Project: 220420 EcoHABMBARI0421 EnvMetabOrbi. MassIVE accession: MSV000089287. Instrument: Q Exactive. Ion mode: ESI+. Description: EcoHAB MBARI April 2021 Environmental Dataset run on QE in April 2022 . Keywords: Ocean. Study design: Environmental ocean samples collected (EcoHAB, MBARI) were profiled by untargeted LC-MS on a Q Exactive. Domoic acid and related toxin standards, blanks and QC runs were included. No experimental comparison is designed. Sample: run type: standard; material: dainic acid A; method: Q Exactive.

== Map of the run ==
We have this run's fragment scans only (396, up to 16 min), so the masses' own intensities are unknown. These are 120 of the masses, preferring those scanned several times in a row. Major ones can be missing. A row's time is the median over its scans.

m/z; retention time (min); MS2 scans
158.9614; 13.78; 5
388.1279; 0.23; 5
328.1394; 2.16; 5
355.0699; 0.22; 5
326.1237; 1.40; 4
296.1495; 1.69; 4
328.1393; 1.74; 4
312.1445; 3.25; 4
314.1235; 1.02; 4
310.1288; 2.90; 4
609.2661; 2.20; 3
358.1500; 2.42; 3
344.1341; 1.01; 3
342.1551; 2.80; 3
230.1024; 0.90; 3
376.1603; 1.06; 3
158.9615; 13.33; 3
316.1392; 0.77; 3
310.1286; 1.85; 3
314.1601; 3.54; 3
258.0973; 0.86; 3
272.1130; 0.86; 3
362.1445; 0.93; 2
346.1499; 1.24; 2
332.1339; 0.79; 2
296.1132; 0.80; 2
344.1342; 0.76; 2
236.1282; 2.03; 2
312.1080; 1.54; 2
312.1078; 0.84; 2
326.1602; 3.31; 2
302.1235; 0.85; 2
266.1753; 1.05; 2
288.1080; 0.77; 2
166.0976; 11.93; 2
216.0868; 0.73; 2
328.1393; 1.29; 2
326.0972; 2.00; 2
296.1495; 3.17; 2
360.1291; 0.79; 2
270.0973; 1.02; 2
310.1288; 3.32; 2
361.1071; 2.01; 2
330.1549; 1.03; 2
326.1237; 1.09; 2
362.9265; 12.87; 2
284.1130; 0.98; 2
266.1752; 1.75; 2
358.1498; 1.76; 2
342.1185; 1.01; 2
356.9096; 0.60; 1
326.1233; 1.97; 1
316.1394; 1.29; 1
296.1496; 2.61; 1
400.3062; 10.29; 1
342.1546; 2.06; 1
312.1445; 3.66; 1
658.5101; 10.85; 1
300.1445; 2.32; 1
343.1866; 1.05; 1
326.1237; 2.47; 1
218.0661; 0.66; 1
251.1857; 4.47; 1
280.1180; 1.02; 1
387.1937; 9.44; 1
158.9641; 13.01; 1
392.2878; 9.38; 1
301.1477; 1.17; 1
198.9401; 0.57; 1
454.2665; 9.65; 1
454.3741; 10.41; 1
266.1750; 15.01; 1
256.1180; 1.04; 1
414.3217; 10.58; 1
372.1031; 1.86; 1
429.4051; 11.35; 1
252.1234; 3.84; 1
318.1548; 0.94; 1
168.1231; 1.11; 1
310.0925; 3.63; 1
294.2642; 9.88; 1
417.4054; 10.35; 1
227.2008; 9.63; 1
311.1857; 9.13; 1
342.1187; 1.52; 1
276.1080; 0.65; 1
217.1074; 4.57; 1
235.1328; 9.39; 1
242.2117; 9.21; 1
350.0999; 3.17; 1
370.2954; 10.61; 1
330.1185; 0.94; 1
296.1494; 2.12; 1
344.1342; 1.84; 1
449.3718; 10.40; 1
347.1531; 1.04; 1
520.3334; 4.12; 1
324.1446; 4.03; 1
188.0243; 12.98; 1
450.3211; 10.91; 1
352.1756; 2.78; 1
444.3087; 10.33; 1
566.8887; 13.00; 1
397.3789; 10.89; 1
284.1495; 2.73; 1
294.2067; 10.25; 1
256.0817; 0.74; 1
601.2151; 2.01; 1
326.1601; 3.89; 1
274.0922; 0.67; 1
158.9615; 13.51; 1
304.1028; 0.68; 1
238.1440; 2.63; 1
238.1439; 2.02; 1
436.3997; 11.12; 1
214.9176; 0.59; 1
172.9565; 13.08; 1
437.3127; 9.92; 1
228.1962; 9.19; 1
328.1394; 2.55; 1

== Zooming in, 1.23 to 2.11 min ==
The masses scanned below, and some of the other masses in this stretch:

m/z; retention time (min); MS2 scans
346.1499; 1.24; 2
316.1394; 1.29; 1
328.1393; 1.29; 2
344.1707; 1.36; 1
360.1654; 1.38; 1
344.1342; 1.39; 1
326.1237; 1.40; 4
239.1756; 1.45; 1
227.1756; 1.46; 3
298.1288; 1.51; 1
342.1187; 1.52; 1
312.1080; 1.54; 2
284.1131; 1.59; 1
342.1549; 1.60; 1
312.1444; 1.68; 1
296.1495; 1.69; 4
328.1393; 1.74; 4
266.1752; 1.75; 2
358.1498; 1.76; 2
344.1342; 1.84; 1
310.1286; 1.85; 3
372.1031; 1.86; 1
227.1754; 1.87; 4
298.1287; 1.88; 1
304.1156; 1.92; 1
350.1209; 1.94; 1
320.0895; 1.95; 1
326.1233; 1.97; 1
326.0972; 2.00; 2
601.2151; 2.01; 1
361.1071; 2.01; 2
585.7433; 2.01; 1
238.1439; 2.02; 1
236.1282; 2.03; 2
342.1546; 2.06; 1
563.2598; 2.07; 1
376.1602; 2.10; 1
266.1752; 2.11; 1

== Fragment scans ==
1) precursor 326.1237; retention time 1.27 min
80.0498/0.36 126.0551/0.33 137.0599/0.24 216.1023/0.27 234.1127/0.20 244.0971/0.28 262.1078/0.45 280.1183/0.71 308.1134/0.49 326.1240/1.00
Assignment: Ion formula C15H20NO7+; adduct and structure open. Likely class: Carboxylic acids and derivatives.
Fragment ions: 326.1240 precursor; 308.1134 C15H18NO6+ (H2O lost); 280.1183 C14H18NO5+ (CH2O2 lost); 262.1078 C14H16NO4+ (CH2O2 + H2O lost); 244.0971 C14H14NO3+; 234.1127 C13H16NO3+ (C2H4O4 lost); 216.1023 C13H14NO2+; 137.0599 C8H9O2+; 126.0551 C6H8NO2+; 80.0498 C5H6N+

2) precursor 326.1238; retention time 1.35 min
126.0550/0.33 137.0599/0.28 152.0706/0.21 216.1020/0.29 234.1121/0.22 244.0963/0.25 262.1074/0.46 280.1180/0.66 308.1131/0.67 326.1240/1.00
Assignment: Ion formula C15H20NO7+; adduct and structure open. Likely class: Carboxylic acids and derivatives.
Fragment ions: 326.1240 precursor; 308.1131 C15H18NO6+ (H2O lost); 280.1180 C14H18NO5+ (CH2O2 lost); 262.1074 C14H16NO4+ (CH2O2 + H2O lost); 244.0963 C14H14NO3+; 234.1121 C13H16NO3+ (C2H4O4 lost); 216.1020 C13H14NO2+; 152.0706 C8H10NO2+; 137.0599 C8H9O2+; 126.0550 C6H8NO2+

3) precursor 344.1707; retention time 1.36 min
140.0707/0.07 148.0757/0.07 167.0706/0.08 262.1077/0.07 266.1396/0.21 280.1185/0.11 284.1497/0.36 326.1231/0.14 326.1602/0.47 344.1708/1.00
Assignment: Ion formula C16H26NO7+; adduct and structure open.
Fragment ions: 344.1708 precursor; 326.1602 C16H24NO6+ (H2O lost); 284.1497 C14H22NO5+ (C2H4O2 lost); 280.1185 C14H18NO5+; 266.1396 C14H20NO4+ (C2H6O3 lost); 262.1077 C14H16NO4+; 167.0706 C9H11O3+; 148.0757 C9H10NO+; 140.0707 C7H10NO2+

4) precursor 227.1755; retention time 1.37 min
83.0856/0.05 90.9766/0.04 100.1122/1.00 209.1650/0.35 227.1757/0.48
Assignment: Ion formula C12H23N2O2+; adduct and structure open.
Fragment ions: 227.1757 precursor; 209.1650 C12H21N2O+ (H2O lost); 100.1122 C6H14N+; 83.0856 C6H11+

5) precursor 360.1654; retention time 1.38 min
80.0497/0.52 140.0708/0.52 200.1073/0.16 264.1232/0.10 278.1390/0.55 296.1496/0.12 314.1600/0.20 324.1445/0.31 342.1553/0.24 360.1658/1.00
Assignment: Ion formula C16H26NO8+; adduct and structure open.
Fragment ions: 360.1658 precursor; 342.1553 C16H24NO7+ (H2O lost); 324.1445 C16H22NO6+ (2 H2O lost); 314.1600 C15H24NO6+ (CH2O2 lost); 296.1496 C15H22NO5+ (CH2O2 + H2O lost); 278.1390 C15H20NO4+; 264.1232 C14H18NO4+; 200.1073 C13H14NO+; 140.0708 C7H10NO2+; 80.0497 C5H6N+

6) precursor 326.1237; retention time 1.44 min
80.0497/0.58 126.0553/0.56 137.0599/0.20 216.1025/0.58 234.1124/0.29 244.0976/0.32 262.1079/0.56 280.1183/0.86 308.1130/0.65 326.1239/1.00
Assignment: Ion formula C15H20NO7+; adduct and structure open.
Fragment ions: 326.1239 precursor; 308.1130 C15H18NO6+ (H2O lost); 280.1183 C14H18NO5+ (CH2O2 lost); 262.1079 C14H16NO4+ (CH2O2 + H2O lost); 244.0976 C14H14NO3+; 234.1124 C13H16NO3+ (C2H4O4 lost); 216.1025 C13H14NO2+; 137.0599 C8H9O2+; 126.0553 C6H8NO2+; 80.0497 C5H6N+

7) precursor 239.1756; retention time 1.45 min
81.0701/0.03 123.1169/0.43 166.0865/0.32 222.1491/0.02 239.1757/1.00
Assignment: [M+H]+ of C13H22N2O2; best candidate, uncertain: 1-(2,2,6,6-tetramethylpiperidin-4-yl)pyrrolidine-2,5-dione, CC1(C)CC(N2C(=O)CCC2=O)CC(C)(C)N1.
Fragment ions: 239.1757 precursor; 222.1491 C13H20NO2+ (NH3 lost); 166.0865 C9H12NO2+ (C4H11N lost); 123.1169 C9H15+; 81.0701 C6H9+
Ranked candidates for C13H22N2O2 [M+H]+: 1-(2,2,6,6-tetramethylpiperidin-4-yl)pyrrolidine-2,5-dione, CC1(C)CC(N2C(=O)CCC2=O)CC(C)(C)N1 (52%); other (48%)

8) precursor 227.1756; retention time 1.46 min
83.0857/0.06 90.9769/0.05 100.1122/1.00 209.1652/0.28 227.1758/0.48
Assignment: Ion formula C12H23N2O2+; adduct and structure open.
Fragment ions: 227.1758 precursor; 209.1652 C12H21N2O+ (H2O lost); 100.1122 C6H14N+; 83.0857 C6H11+

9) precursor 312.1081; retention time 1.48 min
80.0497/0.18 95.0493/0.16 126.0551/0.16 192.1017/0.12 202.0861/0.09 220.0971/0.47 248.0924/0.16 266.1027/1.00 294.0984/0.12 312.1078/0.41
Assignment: Ion C14H18NO7+, likely [M+H]+ of C14H17NO7; structure open. Likely class: Carboxylic acids and derivatives.
Fragment ions: 312.1078 precursor; 294.0984 C14H16NO6+ (H2O lost); 266.1027 C13H16NO5+ (CH2O2 lost); 248.0924 C13H14NO4+ (CH2O2 + H2O lost); 220.0971 C12H14NO3+ (C2H4O4 lost); 202.0861 C12H12NO2+; 192.1017 C11H14NO2+; 126.0551 C6H8NO2+; 95.0493 C6H7O+; 80.0497 C5H6N+

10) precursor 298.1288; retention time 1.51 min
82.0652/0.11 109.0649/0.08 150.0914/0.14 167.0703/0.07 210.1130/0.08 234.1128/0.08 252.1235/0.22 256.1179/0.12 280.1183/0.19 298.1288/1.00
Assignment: Ion C14H20NO6+, likely [M+H]+ of C14H19NO6; structure open.
Fragment ions: 298.1288 precursor; 280.1183 C14H18NO5+ (H2O lost); 256.1179 C12H18NO5+ (C2H2O lost); 252.1235 C13H18NO4+ (CH2O2 lost); 234.1128 C13H16NO3+ (CH2O2 + H2O lost); 210.1130 C11H16NO3+ (C3H4O3 lost); 167.0703 C9H11O3+; 150.0914 C9H12NO+; 109.0649 C7H9O+; 82.0652 C5H8N+

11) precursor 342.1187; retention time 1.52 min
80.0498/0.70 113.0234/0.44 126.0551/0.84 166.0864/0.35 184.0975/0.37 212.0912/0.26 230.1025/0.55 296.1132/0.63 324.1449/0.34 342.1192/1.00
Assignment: Ion C15H20NO8+, likely [M+H]+ of C15H19NO8; structure open.
Fragment ions: 342.1192 precursor; 296.1132 C14H18NO6+ (CH2O2 lost); 230.1025 C10H16NO5+; 212.0912 C10H14NO4+; 184.0975 C9H14NO3+; 166.0864 C9H12NO2+; 126.0551 C6H8NO2+; 113.0234 C5H5O3+; 80.0498 C5H6N+

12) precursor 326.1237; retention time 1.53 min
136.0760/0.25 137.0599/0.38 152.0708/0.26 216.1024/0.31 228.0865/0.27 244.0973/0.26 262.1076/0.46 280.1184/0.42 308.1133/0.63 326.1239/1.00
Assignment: Ion C15H20NO7+, likely [M+H]+ of C15H19NO7; structure open.
Fragment ions: 326.1239 precursor; 308.1133 C15H18NO6+ (H2O lost); 280.1184 C14H18NO5+ (CH2O2 lost); 262.1076 C14H16NO4+ (CH2O2 + H2O lost); 244.0973 C14H14NO3+; 228.0865 C10H14NO5+ (C5H6O2 lost); 216.1024 C13H14NO2+; 152.0708 C8H10NO2+; 137.0599 C8H9O2+; 136.0760 C8H10NO+

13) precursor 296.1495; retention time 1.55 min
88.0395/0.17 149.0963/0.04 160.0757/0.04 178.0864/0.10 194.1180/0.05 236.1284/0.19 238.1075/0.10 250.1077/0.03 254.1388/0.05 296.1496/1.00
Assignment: Ion formula C15H22NO5+; adduct and structure open.
Fragment ions: 296.1496 precursor; 254.1388 C13H20NO4+ (C2H2O lost); 250.1077 C13H16NO4+ (C2H6O lost); 238.1075 C12H16NO4+ (C3H6O lost); 236.1284 C13H18NO3+ (C2H4O2 lost); 194.1180 C11H16NO2+; 178.0864 C10H12NO2+; 160.0757 C10H10NO+; 149.0963 C10H13O+; 88.0395 C3H6NO2+

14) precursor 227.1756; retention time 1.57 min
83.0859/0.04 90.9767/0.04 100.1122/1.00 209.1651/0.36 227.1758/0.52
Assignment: Ion formula C12H23N2O2+; adduct and structure open.
Fragment ions: 227.1758 precursor; 209.1651 C12H21N2O+ (H2O lost); 100.1122 C6H14N+; 83.0859 C6H11+

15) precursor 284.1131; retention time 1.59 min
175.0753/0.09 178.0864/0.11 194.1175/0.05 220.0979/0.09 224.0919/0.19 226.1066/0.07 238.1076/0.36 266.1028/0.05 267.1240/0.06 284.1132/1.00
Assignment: Ion C13H18NO6+, likely [M+H]+ of C13H17NO6; structure open. Likely class: Carboxylic acids and derivatives.
Fragment ions: 284.1132 precursor; 266.1028 C13H16NO5+ (H2O lost); 238.1076 C12H16NO4+ (CH2O2 lost); 224.0919 C11H14NO4+ (C2H4O2 lost); 220.0979 C12H14NO3+ (CH2O2 + H2O lost); 194.1175 C11H16NO2+ (C2H2O4 lost); 178.0864 C10H12NO2+; 175.0753 C11H11O2+
Ranked candidates for C13H17NO6 [M+H]+: CC(=CC=CC(=O)O)C1CNC(C(=O)O)C1CC(=O)O (in silico) (10%); O=C(O)CC12OC3C=CCCOC3C1CNC2C(=O)O (3%); other (87%)

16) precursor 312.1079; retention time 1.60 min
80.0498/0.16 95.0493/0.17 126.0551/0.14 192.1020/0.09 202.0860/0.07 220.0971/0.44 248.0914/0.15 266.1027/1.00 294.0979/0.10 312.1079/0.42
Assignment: Ion C14H18NO7+, likely [M+H]+ of C14H17NO7; structure open. Likely class: Carboxylic acids and derivatives.
Fragment ions: 312.1079 precursor; 294.0979 C14H16NO6+ (H2O lost); 266.1027 C13H16NO5+ (CH2O2 lost); 248.0914 C13H14NO4+ (CH2O2 + H2O lost); 220.0971 C12H14NO3+ (C2H4O4 lost); 202.0860 C12H12NO2+; 192.1020 C11H14NO2+; 126.0551 C6H8NO2+; 95.0493 C6H7O+; 80.0498 C5H6N+

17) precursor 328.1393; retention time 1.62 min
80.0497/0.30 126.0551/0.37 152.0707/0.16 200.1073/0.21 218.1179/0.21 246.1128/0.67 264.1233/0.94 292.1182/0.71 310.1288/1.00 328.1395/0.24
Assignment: Ion C15H22NO7+, likely [M+H]+ of C15H21NO7; structure open.
Fragment ions: 328.1395 precursor; 310.1288 C15H20NO6+ (H2O lost); 292.1182 C15H18NO5+ (2 H2O lost); 264.1233 C14H18NO4+ (CH2O2 + H2O lost); 246.1128 C14H16NO3+; 218.1179 C13H16NO2+; 200.1073 C13H14NO+; 152.0707 C8H10NO2+; 126.0551 C6H8NO2+; 80.0497 C5H6N+

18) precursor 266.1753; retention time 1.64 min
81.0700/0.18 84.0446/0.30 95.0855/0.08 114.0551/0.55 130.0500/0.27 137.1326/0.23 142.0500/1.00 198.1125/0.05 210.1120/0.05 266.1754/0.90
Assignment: Ion formula C15H24NO3+; adduct and structure open.
Fragment ions: 266.1754 precursor; 210.1120 C11H16NO3+ (C4H8 lost); 198.1125 C10H16NO3+ (C5H8 lost); 142.0500 C6H8NO3+; 137.1326 C10H17+; 130.0500 C5H8NO3+; 114.0551 C5H8NO2+; 95.0855 C7H11+; 84.0446 C4H6NO+; 81.0700 C6H9+

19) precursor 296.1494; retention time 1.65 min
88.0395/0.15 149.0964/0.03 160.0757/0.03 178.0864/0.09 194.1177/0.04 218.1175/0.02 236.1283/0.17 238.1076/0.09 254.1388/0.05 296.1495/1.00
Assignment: Ion formula C15H22NO5+; adduct and structure open.
Fragment ions: 296.1495 precursor; 254.1388 C13H20NO4+ (C2H2O lost); 238.1076 C12H16NO4+ (C3H6O lost); 236.1283 C13H18NO3+ (C2H4O2 lost); 218.1175 C13H16NO2+ (C2H6O3 lost); 194.1177 C11H16NO2+; 178.0864 C10H12NO2+; 160.0757 C10H10NO+; 149.0964 C10H13O+; 88.0395 C3H6NO2+

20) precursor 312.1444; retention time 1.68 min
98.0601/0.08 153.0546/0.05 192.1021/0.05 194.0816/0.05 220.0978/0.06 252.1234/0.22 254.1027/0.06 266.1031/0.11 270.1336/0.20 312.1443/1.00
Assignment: Ion formula C15H22NO6+; adduct and structure open.
Fragment ions: 312.1443 precursor; 270.1336 C13H20NO5+ (C2H2O lost); 266.1031 C13H16NO5+ (C2H6O lost); 254.1027 C12H16NO5+ (C3H6O lost); 252.1234 C13H18NO4+ (C2H4O2 lost); 220.0978 C12H14NO3+ (C3H8O3 lost); 194.0816 C10H12NO3+; 192.1021 C11H14NO2+; 153.0546 C8H9O3+; 98.0601 C5H8NO+

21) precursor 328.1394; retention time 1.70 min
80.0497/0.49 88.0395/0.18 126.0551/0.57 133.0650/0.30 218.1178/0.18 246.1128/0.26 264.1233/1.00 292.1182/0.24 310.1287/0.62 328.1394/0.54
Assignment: Ion C15H22NO7+, likely [M+H]+ of C15H21NO7; structure open.
Fragment ions: 328.1394 precursor; 310.1287 C15H20NO6+ (H2O lost); 292.1182 C15H18NO5+ (2 H2O lost); 264.1233 C14H18NO4+ (CH2O2 + H2O lost); 246.1128 C14H16NO3+; 218.1178 C13H16NO2+; 133.0650 C9H9O+; 126.0551 C6H8NO2+; 88.0395 C3H6NO2+; 80.0497 C5H6N+
Ranked candidates for C15H21NO7 [M+H]+: CC(=CC1OC(=O)C(C)C1O)C1CNC(C(=O)O)C1CC(=O)O (21%); CC(=CCC(=O)C(C)C(=O)O)C1CNC(C(=O)O)C1CC(=O)O (6%); CC(=CC=CC(CO)C(=O)O)C1CNC(C(=O)O)C1CC(=O)O (in silico) (4%); other (69%)

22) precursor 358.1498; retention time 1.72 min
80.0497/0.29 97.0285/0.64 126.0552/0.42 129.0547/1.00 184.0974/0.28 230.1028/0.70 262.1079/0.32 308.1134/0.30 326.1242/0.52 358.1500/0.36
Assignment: Ion formula C16H24NO8+; adduct and structure open. Likely class: Carboxylic acids and derivatives.
Fragment ions: 358.1500 precursor; 326.1242 C15H20NO7+ (CH4O lost); 308.1134 C15H18NO6+; 262.1079 C14H16NO4+; 230.1028 C10H16NO5+; 184.0974 C9H14NO3+; 129.0547 C6H9O3+; 126.0552 C6H8NO2+; 97.0285 C5H5O2+; 80.0497 C5H6N+

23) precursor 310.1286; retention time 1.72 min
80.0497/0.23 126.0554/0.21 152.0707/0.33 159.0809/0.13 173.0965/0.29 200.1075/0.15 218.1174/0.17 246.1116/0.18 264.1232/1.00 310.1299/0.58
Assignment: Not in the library, but it fragments like 3-Pyrrolidineacetic acid, 2-carboxy-4-[(1Z,3E,5R)-5-carboxy-1-methyl-1,3-hexadien-1-yl]-, (2S,3S,4S)- (CC(=CC=CC(C)C(=O)O)C1CNC(C(=O)O)C1CC(=O)O) offset by -2.0157 = -H2. Ion C15H20NO6+, neutral C15H19NO6. The scaffold is a hypothesis.
Fragment ions: 310.1299 precursor; 264.1232 C14H18NO4+ (CH2O2 lost); 218.1174 C13H16NO2+ (C2H4O4 lost); 200.1075 C13H14NO+; 173.0965 C12H13O+; 159.0809 C11H11O+; 152.0707 C8H10NO2+; 126.0554 C6H8NO2+; 80.0497 C5H6N+

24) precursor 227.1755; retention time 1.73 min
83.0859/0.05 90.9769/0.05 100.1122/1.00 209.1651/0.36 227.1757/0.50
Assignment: Ion formula C12H23N2O2+; adduct and structure open.
Fragment ions: 227.1757 precursor; 209.1651 C12H21N2O+ (H2O lost); 100.1122 C6H14N+; 83.0859 C6H11+

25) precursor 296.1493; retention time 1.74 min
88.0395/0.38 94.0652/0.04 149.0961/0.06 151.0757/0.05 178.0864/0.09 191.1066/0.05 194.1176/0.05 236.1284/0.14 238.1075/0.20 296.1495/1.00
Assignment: Ion C15H22NO5+, likely [M+H]+ of C15H21NO5; structure open.
Fragment ions: 296.1495 precursor; 238.1075 C12H16NO4+ (C3H6O lost); 236.1284 C13H18NO3+ (C2H4O2 lost); 194.1176 C11H16NO2+; 191.1066 C12H15O2+; 178.0864 C10H12NO2+; 151.0757 C9H11O2+; 149.0961 C10H13O+; 94.0652 C6H8N+; 88.0395 C3H6NO2+

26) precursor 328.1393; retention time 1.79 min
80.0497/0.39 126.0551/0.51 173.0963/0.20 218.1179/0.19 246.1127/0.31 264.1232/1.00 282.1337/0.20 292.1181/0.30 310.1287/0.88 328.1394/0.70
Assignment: Ion C15H22NO7+, likely [M+H]+ of C15H21NO7; structure open.
Fragment ions: 328.1394 precursor; 310.1287 C15H20NO6+ (H2O lost); 292.1181 C15H18NO5+ (2 H2O lost); 282.1337 C14H20NO5+ (CH2O2 lost); 264.1232 C14H18NO4+ (CH2O2 + H2O lost); 246.1127 C14H16NO3+; 218.1179 C13H16NO2+; 173.0963 C12H13O+; 126.0551 C6H8NO2+; 80.0497 C5H6N+
Ranked candidates for C15H21NO7 [M+H]+: CC(=CC1OC(=O)C(C)C1O)C1CNC(C(=O)O)C1CC(=O)O (16%); CC(=CC=CC(CO)C(=O)O)C1CNC(C(=O)O)C1CC(=O)O (in silico) (6%); CC(=CCC(=O)C(C)C(=O)O)C1CNC(C(=O)O)C1CC(=O)O (5%); other (73%)

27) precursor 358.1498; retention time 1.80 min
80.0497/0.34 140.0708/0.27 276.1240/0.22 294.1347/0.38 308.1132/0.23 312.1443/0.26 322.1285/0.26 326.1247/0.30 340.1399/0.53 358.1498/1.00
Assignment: Ion formula C16H24NO8+; adduct and structure open.
Fragment ions: 358.1498 precursor; 340.1399 C16H22NO7+ (H2O lost); 326.1247 C15H20NO7+ (CH4O lost); 322.1285 C16H20NO6+ (2 H2O lost); 312.1443 C15H22NO6+ (CH2O2 lost); 308.1132 C15H18NO6+; 294.1347 C15H20NO5+ (CH2O2 + H2O lost); 276.1240 C15H18NO4+; 140.0708 C7H10NO2+; 80.0497 C5H6N+

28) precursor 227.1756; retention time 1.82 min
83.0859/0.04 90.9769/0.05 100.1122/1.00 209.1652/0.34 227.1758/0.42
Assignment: Ion formula C12H23N2O2+; adduct and structure open.
Fragment ions: 227.1758 precursor; 209.1652 C12H21N2O+ (H2O lost); 100.1122 C6H14N+; 83.0859 C6H11+

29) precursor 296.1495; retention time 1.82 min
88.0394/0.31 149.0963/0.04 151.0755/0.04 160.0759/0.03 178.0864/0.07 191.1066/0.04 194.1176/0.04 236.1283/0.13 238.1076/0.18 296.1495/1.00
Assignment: Ion C15H22NO5+, likely [M+H]+ of C15H21NO5; structure open.
Fragment ions: 296.1495 precursor; 238.1076 C12H16NO4+ (C3H6O lost); 236.1283 C13H18NO3+ (C2H4O2 lost); 194.1176 C11H16NO2+; 191.1066 C12H15O2+; 178.0864 C10H12NO2+; 160.0759 C10H10NO+; 151.0755 C9H11O2+; 149.0963 C10H13O+; 88.0394 C3H6NO2+

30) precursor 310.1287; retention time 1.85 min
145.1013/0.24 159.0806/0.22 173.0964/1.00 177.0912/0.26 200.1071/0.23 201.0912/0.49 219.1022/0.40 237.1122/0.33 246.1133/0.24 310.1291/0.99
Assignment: Ion formula C15H20NO6+; adduct and structure open.
Fragment ions: 310.1291 precursor; 246.1133 C14H16NO3+ (CH2O2 + H2O lost); 237.1122 C13H17O4+ (C2H3NO2 lost); 219.1022 C13H15O3+ (C2H5NO3 lost); 201.0912 C13H13O2+; 200.1071 C13H14NO+; 177.0912 C11H13O2+; 173.0964 C12H13O+; 159.0806 C11H11O+; 145.1013 C11H13+

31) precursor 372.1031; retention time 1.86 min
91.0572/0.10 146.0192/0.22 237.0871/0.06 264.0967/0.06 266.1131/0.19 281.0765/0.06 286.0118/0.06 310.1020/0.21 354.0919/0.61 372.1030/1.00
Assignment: Neutral losses: H2O to 354.0919. Ranked ion formulas (unconfirmed): C10H24NNaO10P+, score 0.38.

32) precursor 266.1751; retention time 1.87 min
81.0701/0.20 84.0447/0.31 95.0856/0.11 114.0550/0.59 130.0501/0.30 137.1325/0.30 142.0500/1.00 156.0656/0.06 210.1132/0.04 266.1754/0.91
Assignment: Ion formula C15H24NO3+; adduct and structure open.
Fragment ions: 266.1754 precursor; 210.1132 C11H16NO3+ (C4H8 lost); 156.0656 C7H10NO3+; 142.0500 C6H8NO3+; 137.1325 C10H17+; 130.0501 C5H8NO3+; 114.0550 C5H8NO2+; 95.0856 C7H11+; 84.0447 C4H6NO+; 81.0701 C6H9+

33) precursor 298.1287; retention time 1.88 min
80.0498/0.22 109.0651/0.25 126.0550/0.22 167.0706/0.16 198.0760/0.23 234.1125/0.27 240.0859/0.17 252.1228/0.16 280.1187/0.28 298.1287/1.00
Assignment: Ion formula C14H20NO6+; adduct and structure open.
Fragment ions: 298.1287 precursor; 280.1187 C14H18NO5+ (H2O lost); 252.1228 C13H18NO4+ (CH2O2 lost); 234.1125 C13H16NO3+ (CH2O2 + H2O lost); 198.0760 C9H12NO4+; 167.0706 C9H11O3+; 126.0550 C6H8NO2+; 109.0651 C7H9O+; 80.0498 C5H6N+

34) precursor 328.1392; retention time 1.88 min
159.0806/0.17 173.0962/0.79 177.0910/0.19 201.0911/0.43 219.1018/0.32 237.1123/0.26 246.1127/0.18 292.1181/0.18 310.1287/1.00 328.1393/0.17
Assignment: Ion C15H22NO7+, likely [M+H]+ of C15H21NO7; structure open. Likely class: Carboxylic acids and derivatives.
Fragment ions: 328.1393 precursor; 310.1287 C15H20NO6+ (H2O lost); 292.1181 C15H18NO5+ (2 H2O lost); 246.1127 C14H16NO3+; 237.1123 C13H17O4+ (C2H5NO3 lost); 219.1018 C13H15O3+; 201.0911 C13H13O2+; 177.0910 C11H13O2+; 173.0962 C12H13O+; 159.0806 C11H11O+

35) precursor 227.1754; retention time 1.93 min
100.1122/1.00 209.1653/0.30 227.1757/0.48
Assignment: Ion formula C12H23N2O2+; adduct and structure open.
Fragment ions: 227.1757 precursor; 209.1653 C12H21N2O+ (H2O lost); 100.1122 C6H14N+

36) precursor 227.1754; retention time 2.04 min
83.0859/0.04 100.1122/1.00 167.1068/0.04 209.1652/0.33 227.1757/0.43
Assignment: Ion formula C12H23N2O2+; adduct and structure open.
Fragment ions: 227.1757 precursor; 209.1652 C12H21N2O+ (H2O lost); 167.1068 C10H15O2+ (C2H8N2 lost); 100.1122 C6H14N+; 83.0859 C6H11+

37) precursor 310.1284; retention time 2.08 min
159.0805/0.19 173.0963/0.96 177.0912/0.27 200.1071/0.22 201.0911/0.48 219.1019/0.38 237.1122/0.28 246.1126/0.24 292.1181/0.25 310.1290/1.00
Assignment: Ion formula C15H20NO6+; adduct and structure open.
Fragment ions: 310.1290 precursor; 292.1181 C15H18NO5+ (H2O lost); 246.1126 C14H16NO3+ (CH2O2 + H2O lost); 237.1122 C13H17O4+ (C2H3NO2 lost); 219.1019 C13H15O3+ (C2H5NO3 lost); 201.0911 C13H13O2+; 200.1071 C13H14NO+; 177.0912 C11H13O2+; 173.0963 C12H13O+; 159.0805 C11H11O+

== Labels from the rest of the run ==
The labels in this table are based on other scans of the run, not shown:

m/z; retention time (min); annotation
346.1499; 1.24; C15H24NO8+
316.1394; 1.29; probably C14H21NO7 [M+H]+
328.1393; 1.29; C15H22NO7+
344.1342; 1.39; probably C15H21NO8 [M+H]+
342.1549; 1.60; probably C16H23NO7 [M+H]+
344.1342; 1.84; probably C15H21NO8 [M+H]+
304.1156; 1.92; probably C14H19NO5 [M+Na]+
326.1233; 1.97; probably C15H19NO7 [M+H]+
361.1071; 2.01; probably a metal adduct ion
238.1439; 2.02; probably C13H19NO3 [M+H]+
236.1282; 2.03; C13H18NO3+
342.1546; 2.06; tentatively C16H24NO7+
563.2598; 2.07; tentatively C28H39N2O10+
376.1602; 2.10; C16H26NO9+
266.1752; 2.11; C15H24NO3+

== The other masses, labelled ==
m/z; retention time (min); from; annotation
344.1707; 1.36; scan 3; C16H26NO7+
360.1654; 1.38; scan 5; C16H26NO8+
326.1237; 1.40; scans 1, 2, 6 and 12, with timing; probably [M+H-H2O]+ of the molecule that gives 344.1342 (C15H21NO8)
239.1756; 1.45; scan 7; tentatively 1-(2,2,6,6-tetramethylpiperidin-4-yl)pyrrolidine-2,5-dione, C13H22N2O2 [M+H]+, usually a lab contaminant
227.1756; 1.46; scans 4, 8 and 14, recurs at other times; C12H23N2O2+ (perhaps background, or a peak's tail)
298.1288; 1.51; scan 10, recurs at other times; probably C14H19NO6 [M+H]+ (perhaps background, or a peak's tail)
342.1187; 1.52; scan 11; probably C15H19NO8 [M+H]+
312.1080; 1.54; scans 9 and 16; probably C14H17NO7 [M+H]+
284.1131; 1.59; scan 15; probably C13H17NO6 [M+H]+
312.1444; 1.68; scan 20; C15H22NO6+
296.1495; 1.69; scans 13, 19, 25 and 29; probably C15H21NO5 [M+H]+
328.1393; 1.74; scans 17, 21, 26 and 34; probably C15H21NO7 [M+H]+
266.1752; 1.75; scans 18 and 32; C15H24NO3+
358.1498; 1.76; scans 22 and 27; C16H24NO8+
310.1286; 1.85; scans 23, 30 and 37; C15H20NO6+
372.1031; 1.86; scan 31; not assigned
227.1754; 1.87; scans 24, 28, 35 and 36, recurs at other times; C12H23N2O2+ (perhaps background, or a peak's tail)
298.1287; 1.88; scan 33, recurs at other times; C14H20NO6+ (perhaps background, or a peak's tail)
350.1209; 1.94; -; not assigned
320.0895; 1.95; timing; probably [M+K]+ of the molecule that gives 304.1156 (C14H19NO5)
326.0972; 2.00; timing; probably [M+2Na-H]+ of the molecule that gives 304.1156 (C14H19NO5)
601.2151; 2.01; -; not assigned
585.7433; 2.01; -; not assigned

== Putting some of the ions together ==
- At 1.39 min, 2 masses probably come from one molecule, C15H21NO8: 344.1342 [M+H]+ and 326.1237 [M+H-H2O]+.
- At 1.92 min, 3 masses probably come from one molecule, C14H19NO5: 304.1156 [M+Na]+, 320.0895 [M+K]+ and 326.0972 [M+2Na-H]+.